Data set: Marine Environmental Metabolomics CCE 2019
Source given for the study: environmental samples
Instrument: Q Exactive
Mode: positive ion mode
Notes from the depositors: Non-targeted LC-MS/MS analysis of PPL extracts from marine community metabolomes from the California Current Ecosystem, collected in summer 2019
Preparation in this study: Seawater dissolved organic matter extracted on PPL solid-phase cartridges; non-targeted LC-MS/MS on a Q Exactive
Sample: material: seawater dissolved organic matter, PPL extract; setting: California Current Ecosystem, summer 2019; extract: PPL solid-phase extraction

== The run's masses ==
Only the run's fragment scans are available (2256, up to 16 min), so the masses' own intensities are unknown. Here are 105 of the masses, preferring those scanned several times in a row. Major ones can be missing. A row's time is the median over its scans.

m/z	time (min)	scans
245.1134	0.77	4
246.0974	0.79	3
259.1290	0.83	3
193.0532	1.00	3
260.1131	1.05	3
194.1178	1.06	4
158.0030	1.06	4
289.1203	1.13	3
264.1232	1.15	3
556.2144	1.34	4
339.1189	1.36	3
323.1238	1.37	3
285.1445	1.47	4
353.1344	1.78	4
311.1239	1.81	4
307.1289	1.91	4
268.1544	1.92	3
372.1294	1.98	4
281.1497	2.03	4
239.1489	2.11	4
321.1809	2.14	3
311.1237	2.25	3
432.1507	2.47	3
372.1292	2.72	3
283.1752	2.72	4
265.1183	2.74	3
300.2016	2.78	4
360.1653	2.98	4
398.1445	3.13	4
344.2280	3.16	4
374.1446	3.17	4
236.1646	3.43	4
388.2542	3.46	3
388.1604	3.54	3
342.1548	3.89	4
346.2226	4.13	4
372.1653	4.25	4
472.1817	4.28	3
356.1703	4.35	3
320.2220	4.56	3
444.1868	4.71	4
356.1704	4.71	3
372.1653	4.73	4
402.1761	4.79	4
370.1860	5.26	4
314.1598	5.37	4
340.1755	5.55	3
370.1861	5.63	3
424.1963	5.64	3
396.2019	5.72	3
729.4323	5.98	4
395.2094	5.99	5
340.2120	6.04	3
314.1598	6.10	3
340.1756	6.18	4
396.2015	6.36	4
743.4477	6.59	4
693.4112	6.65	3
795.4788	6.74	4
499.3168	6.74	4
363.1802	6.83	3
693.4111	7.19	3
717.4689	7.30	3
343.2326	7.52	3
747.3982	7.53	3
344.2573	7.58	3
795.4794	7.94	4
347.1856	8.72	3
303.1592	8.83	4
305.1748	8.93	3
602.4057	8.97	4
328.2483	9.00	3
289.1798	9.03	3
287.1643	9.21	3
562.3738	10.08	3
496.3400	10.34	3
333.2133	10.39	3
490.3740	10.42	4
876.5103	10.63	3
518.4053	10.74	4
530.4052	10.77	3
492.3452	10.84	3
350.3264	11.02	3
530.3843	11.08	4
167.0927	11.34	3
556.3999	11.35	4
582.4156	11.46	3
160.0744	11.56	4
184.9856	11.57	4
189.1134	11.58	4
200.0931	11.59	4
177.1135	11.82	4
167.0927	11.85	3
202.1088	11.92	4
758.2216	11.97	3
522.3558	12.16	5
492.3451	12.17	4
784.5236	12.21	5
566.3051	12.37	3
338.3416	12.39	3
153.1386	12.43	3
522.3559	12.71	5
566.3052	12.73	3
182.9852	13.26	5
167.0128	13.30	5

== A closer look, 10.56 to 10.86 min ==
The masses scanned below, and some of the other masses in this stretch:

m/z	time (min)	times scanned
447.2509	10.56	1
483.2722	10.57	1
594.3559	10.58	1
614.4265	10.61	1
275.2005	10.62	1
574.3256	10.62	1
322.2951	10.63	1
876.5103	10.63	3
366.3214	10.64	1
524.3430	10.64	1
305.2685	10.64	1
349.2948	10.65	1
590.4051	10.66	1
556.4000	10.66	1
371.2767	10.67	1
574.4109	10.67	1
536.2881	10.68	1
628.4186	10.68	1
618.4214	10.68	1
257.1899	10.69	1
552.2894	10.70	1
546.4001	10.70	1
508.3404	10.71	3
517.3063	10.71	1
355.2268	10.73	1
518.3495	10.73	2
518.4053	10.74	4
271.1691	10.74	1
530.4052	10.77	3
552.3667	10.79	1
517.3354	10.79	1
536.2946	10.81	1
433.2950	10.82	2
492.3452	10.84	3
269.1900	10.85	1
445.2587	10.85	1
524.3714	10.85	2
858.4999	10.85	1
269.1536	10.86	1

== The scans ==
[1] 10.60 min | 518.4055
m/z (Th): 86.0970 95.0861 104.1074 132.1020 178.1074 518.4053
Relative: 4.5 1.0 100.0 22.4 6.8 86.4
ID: [M+H]+ of C28H55NO7; a weak lead is LDGCC 18:0, CCCCCCCCCCCCCCCCCC(=O)OCC(O)COC(OCC[N+](C)(C)C)C(=O)[O-] or something close to it.

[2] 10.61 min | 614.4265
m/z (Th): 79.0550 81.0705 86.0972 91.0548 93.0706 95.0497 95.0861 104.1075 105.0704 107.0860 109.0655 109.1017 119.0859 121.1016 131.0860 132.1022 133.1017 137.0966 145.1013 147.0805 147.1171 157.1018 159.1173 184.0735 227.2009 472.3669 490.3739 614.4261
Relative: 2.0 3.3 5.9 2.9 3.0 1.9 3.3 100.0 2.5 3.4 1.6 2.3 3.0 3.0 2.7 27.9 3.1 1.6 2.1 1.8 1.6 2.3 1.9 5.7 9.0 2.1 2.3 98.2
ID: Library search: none. Tentative formulas, best first: C33H60NO9+ 0.76. By mass alone: 132.1022 C6H14NO2+, 104.1075 C5H14NO+, 86.0972 C5H12N+.

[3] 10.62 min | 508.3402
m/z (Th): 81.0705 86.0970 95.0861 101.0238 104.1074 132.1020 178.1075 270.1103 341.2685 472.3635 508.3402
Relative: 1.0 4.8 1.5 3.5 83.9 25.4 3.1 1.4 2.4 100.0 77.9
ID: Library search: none. No confident formula. By mass alone: 132.1020 C6H14NO2+, 104.1074 C5H14NO+.

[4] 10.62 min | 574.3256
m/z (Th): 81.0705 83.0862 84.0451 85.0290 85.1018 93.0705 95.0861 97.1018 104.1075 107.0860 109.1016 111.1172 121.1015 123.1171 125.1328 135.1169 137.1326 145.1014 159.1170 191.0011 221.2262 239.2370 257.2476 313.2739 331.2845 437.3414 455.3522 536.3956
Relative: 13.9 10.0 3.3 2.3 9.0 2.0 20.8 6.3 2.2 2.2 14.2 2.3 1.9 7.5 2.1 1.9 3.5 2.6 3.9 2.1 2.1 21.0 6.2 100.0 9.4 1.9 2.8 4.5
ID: Assigned product ions: 313.2739 C19H37O3+, 239.2370 C16H31O+, 95.0861 C7H11+. A weak lead: SQMG 16:0, C25H48O11S, [M+NH4]+.

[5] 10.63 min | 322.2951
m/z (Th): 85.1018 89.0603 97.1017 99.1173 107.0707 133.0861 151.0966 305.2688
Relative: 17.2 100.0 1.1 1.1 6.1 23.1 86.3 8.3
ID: Peaks explained: 151.0966 C6H15O4+, 85.1018 C6H13+. [M+NH4]+ of C17H36O4; a weak lead is 2-[2-(2-undecoxyethoxy)ethoxy]ethanol, CCCCCCCCCCCOCCOCCOCCO or something close to it. Likely class: Organooxygen compounds.

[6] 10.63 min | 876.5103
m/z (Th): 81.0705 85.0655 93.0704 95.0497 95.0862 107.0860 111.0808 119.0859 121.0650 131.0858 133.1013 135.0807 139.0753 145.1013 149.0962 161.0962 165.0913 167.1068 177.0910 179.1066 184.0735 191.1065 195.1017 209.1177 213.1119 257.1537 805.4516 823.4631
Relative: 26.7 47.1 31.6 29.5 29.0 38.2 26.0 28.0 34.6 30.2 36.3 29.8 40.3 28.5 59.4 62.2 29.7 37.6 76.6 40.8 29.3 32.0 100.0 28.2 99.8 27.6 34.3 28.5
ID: Assigned product ions: 195.1017 C11H15O3+, 177.0910 C11H13O2+, 161.0962 C11H13O+, 149.0962 C10H13O+. [M+NH4]+ of C47H70O14; a weak lead is CC1=CC(C)CC2(C)CCC(O2)C23CCC(C)(CC(O2)C2OC(C)(CC2=O)C2OC4(CCCC(O4)C(C)C(=O)OC4CC(C5(O)OCCC(C)C5O)OC4C=C1)CCC2O)O3 or something close to it.

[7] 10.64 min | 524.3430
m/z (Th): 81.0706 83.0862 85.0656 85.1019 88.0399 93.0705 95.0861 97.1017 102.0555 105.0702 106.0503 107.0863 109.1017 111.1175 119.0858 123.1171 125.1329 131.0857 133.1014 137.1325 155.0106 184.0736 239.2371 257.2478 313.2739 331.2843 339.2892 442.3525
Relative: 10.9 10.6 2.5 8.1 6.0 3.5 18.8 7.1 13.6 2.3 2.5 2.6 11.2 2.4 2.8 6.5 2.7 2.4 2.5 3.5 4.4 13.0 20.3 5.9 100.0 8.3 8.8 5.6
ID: Fragments: 313.2739 C19H37O3+, 239.2371 C16H31O+, 109.1017 C8H13+, 95.0861 C7H11+. C25H50NO10+; most likely C25H46O10 as [M+NH4]+. No structure assigned. Likely class: Fatty Acyls.
Candidates for C25H46O10 [M+NH4]+, with the chance of each: CCCCCCCCCCCCCCCC(=O)OCC(O)COC1OC(C(=O)O)C(O)C(O)C1O (in silico) 0.15 | CCCCCCCCCCCCCCCC(=O)OCC(CO)OC1OC(C(=O)O)C(O)C(O)C1O (in silico) 0.05 | other 0.80

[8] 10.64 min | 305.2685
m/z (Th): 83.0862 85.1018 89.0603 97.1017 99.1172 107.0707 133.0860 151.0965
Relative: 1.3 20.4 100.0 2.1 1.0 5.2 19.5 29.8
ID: Elutes with scan 5, and the two masses fit one molecule, C17H36O4, as [M+NH4]+ there and [M+H]+ here. Peaks explained: 151.0965 C6H15O4+, 85.1018 C6H13+. [M+H]+ of C17H36O4; probably 2-[2-(2-undecoxyethoxy)ethoxy]ethanol, CCCCCCCCCCCOCCOCCOCCO or a near isomer. Likely class: Organooxygen compounds.

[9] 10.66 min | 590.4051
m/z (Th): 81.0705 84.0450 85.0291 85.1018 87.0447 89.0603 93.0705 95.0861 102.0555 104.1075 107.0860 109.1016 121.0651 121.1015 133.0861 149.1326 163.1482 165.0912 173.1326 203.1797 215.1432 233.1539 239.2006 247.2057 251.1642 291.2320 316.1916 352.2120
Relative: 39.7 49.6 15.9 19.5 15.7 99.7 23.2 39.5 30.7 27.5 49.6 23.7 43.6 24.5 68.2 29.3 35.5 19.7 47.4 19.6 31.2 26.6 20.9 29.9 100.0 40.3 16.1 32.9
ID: Fragments: 251.1642 C15H23O3+, 107.0860 C8H11+. The ion is C34H56NO7+.

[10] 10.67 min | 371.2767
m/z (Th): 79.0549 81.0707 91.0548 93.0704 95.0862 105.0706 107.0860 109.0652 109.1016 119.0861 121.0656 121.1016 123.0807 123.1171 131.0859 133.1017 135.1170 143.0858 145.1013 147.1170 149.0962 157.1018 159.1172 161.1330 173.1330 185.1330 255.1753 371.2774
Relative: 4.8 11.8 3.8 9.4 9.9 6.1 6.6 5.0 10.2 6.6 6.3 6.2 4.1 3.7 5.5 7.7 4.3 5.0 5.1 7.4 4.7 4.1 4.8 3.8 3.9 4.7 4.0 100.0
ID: C19H40NaO5+; most likely C19H40O5 as [M+Na]+. No structure assigned. Likely class: Organooxygen compounds. This ion alone may not settle the call.

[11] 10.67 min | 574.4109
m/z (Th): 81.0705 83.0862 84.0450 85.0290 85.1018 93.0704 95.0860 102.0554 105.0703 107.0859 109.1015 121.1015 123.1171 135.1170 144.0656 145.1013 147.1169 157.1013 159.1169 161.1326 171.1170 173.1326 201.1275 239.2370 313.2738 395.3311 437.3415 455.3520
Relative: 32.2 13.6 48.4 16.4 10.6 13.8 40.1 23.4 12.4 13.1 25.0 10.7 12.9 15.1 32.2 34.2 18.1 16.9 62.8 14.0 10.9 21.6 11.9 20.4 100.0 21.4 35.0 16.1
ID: Fragments: 313.2738 C19H37O3+, 159.1169 C12H15+, 95.0860 C7H11+, 84.0450 C4H6NO+. The ion is C34H56NO6+.

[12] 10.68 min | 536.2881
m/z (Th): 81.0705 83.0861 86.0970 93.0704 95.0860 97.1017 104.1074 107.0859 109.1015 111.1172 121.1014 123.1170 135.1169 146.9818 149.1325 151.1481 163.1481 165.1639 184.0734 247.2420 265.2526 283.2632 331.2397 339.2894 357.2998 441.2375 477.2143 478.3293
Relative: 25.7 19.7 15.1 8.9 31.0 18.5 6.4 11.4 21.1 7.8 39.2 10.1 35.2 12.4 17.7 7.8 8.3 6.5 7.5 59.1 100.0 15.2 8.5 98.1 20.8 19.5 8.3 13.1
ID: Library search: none. No confident formula. By mass alone: 135.1169 C10H15+, 121.1014 C9H13+, 109.1015 C8H13+, 95.0860 C7H11+, 81.0705 C6H9+.

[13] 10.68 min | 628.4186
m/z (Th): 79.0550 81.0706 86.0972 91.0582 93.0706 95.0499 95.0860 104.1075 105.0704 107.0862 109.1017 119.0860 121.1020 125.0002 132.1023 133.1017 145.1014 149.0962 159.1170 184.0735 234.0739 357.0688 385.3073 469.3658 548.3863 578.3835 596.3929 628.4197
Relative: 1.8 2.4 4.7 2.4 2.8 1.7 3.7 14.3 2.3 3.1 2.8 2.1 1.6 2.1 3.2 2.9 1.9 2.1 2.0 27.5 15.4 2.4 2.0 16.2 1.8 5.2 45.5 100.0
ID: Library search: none. Tentative formulas, best first: C30H63NO10P+ 0.24. By mass alone: 132.1023 C6H14NO2+, 107.0862 C8H11+, 104.1075 C5H14NO+, 95.0860 C7H11+, 86.0972 C5H12N+.

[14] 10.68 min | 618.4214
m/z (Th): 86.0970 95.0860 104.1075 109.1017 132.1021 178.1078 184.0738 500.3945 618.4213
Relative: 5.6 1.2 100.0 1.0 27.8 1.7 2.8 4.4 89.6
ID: Best ion formula, uncertain: C32H60NO10+. This scan alone may not settle the call.

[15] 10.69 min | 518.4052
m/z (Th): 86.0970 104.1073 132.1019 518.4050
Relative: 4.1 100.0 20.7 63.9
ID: Fragments: 132.1019 C6H14NO2+, 104.1073 C5H14NO+, 86.0970 C5H12N+. [M+H]+ of C28H55NO7; a weak lead is LDGCC 18:0, CCCCCCCCCCCCCCCCCC(=O)OCC(O)COC(OCC[N+](C)(C)C)C(=O)[O-] or something close to it.

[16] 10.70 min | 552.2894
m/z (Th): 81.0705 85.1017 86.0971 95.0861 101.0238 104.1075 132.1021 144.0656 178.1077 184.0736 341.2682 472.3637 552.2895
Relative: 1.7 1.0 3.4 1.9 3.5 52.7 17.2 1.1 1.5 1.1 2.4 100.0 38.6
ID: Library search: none. No confident formula. By mass alone: 132.1021 C6H14NO2+, 104.1075 C5H14NO+.

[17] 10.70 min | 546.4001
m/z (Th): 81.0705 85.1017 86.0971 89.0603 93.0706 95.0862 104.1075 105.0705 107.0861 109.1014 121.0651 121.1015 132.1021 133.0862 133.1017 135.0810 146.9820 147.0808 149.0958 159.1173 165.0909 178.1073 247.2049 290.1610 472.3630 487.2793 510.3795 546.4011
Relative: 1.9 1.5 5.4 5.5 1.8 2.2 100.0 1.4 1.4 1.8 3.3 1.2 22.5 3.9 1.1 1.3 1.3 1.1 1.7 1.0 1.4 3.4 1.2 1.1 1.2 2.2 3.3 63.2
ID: Best ion formula, uncertain: C29H56NO8+.

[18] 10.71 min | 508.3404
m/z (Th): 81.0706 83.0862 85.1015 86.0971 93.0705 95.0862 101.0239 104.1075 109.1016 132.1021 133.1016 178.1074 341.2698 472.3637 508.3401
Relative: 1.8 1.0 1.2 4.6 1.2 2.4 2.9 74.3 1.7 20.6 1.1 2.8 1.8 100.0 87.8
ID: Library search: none. No confident formula. By mass alone: 132.1021 C6H14NO2+, 104.1075 C5H14NO+.

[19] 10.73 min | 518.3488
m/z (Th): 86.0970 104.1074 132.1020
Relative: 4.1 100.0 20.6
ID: Best ion formula, uncertain: C30H48NO6+. This scan alone may not settle the call.

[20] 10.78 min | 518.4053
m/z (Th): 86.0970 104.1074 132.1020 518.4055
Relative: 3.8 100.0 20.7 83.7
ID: Peaks explained: 132.1020 C6H14NO2+, 104.1074 C5H14NO+. [M+H]+ of C28H55NO7; a weak lead is LDGCC 18:0, CCCCCCCCCCCCCCCCCC(=O)OCC(O)COC(OCC[N+](C)(C)C)C(=O)[O-] or something close to it.

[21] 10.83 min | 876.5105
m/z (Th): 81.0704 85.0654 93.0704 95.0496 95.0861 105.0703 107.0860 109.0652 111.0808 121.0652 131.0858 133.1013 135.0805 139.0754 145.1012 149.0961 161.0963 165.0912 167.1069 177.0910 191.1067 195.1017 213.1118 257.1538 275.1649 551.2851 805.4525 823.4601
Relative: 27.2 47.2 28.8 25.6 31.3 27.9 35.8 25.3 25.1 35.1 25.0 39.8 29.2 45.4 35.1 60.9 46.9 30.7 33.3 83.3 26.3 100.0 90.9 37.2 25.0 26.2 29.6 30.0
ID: Fragment formulas: 195.1017 C11H15O3+, 177.0910 C11H13O2+, 161.0963 C11H13O+, 149.0961 C10H13O+, 139.0754 C8H11O2+, 85.0654 C5H9O+. [M+NH4]+ of C47H70O14; a weak lead is CC1=CC(C)CC2(C)CCC(O2)C23CCC(C)(CC(O2)C2OC(C)(CC2=O)C2OC4(CCCC(O4)C(C)C(=O)OC4CC(C5(O)OCCC(C)C5O)OC4C=C1)CCC2O)O3 or something close to it.

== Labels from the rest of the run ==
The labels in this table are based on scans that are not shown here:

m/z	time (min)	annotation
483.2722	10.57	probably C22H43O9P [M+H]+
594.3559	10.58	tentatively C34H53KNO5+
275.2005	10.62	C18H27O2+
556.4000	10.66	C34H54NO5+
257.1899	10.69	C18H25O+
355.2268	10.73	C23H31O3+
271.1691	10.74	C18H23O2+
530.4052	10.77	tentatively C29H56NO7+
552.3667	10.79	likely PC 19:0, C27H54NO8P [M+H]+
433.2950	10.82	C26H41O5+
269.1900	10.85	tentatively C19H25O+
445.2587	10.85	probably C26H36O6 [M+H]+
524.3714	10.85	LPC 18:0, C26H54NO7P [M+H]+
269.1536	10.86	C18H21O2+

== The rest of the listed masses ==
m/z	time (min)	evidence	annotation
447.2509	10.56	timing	probably [M+H-2H2O]+ of the molecule that gives 483.2722 (C22H43O9P)
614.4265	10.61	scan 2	not assigned
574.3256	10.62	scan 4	tentatively SQMG 16:0, C25H48O11S [M+NH4]+
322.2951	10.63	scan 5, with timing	probably [M+NH4]+ of the molecule that gives 305.2685 (likely 2-[2-(2-undecoxyethoxy)ethoxy]ethanol or an isomer), usually a lab contaminant
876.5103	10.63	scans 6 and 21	tentatively CC1=CC(C)CC2(C)CCC(O2)C23CCC(C)(CC(O2)C2OC(C)(CC2=O)C2OC4(CCCC(O4)C(C)C(=O)OC4CC(C5(O)OCCC(C)C5O)OC4C=C1)CCC2O)O3 or an isomer, C47H70O14 [M+NH4]+
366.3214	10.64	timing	probably [M+NH4]+ of the molecule that gives 371.2767 (C19H40O5)
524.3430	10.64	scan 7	probably C25H46O10 [M+NH4]+
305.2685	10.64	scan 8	likely 2-[2-(2-undecoxyethoxy)ethoxy]ethanol or an isomer, C17H36O4 [M+H]+, usually a lab contaminant
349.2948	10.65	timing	probably [M+H]+ of the molecule that gives 371.2767 (C19H40O5)
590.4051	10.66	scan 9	C34H56NO7+
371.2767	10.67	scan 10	probably C19H40O5 [M+Na]+
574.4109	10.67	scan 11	C34H56NO6+
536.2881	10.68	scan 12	not assigned
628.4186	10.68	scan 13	not assigned
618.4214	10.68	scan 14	tentatively C32H60NO10+
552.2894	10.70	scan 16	not assigned
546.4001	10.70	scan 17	tentatively C29H56NO8+
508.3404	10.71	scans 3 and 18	not assigned
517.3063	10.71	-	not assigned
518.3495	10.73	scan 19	tentatively C30H48NO6+
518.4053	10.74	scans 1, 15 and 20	tentatively LDGCC 18:0 or an isomer, C28H55NO7 [M+H]+
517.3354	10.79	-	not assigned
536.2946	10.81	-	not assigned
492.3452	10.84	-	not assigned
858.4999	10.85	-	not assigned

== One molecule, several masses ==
- At 10.57 min, 2 masses probably come from one molecule, C22H43O9P: 483.2722 [M+H]+ and 447.2509 [M+H-2H2O]+.
- At 10.64 min, 2 masses probably come from one molecule, likely 2-[2-(2-undecoxyethoxy)ethoxy]ethanol or an isomer (C17H36O4), usually a lab contaminant: 305.2685 [M+H]+ and 322.2951 [M+NH4]+.
- At 10.67 min, 3 masses probably come from one molecule, C19H40O5: 371.2767 [M+Na]+, 349.2948 [M+H]+ and 366.3214 [M+NH4]+.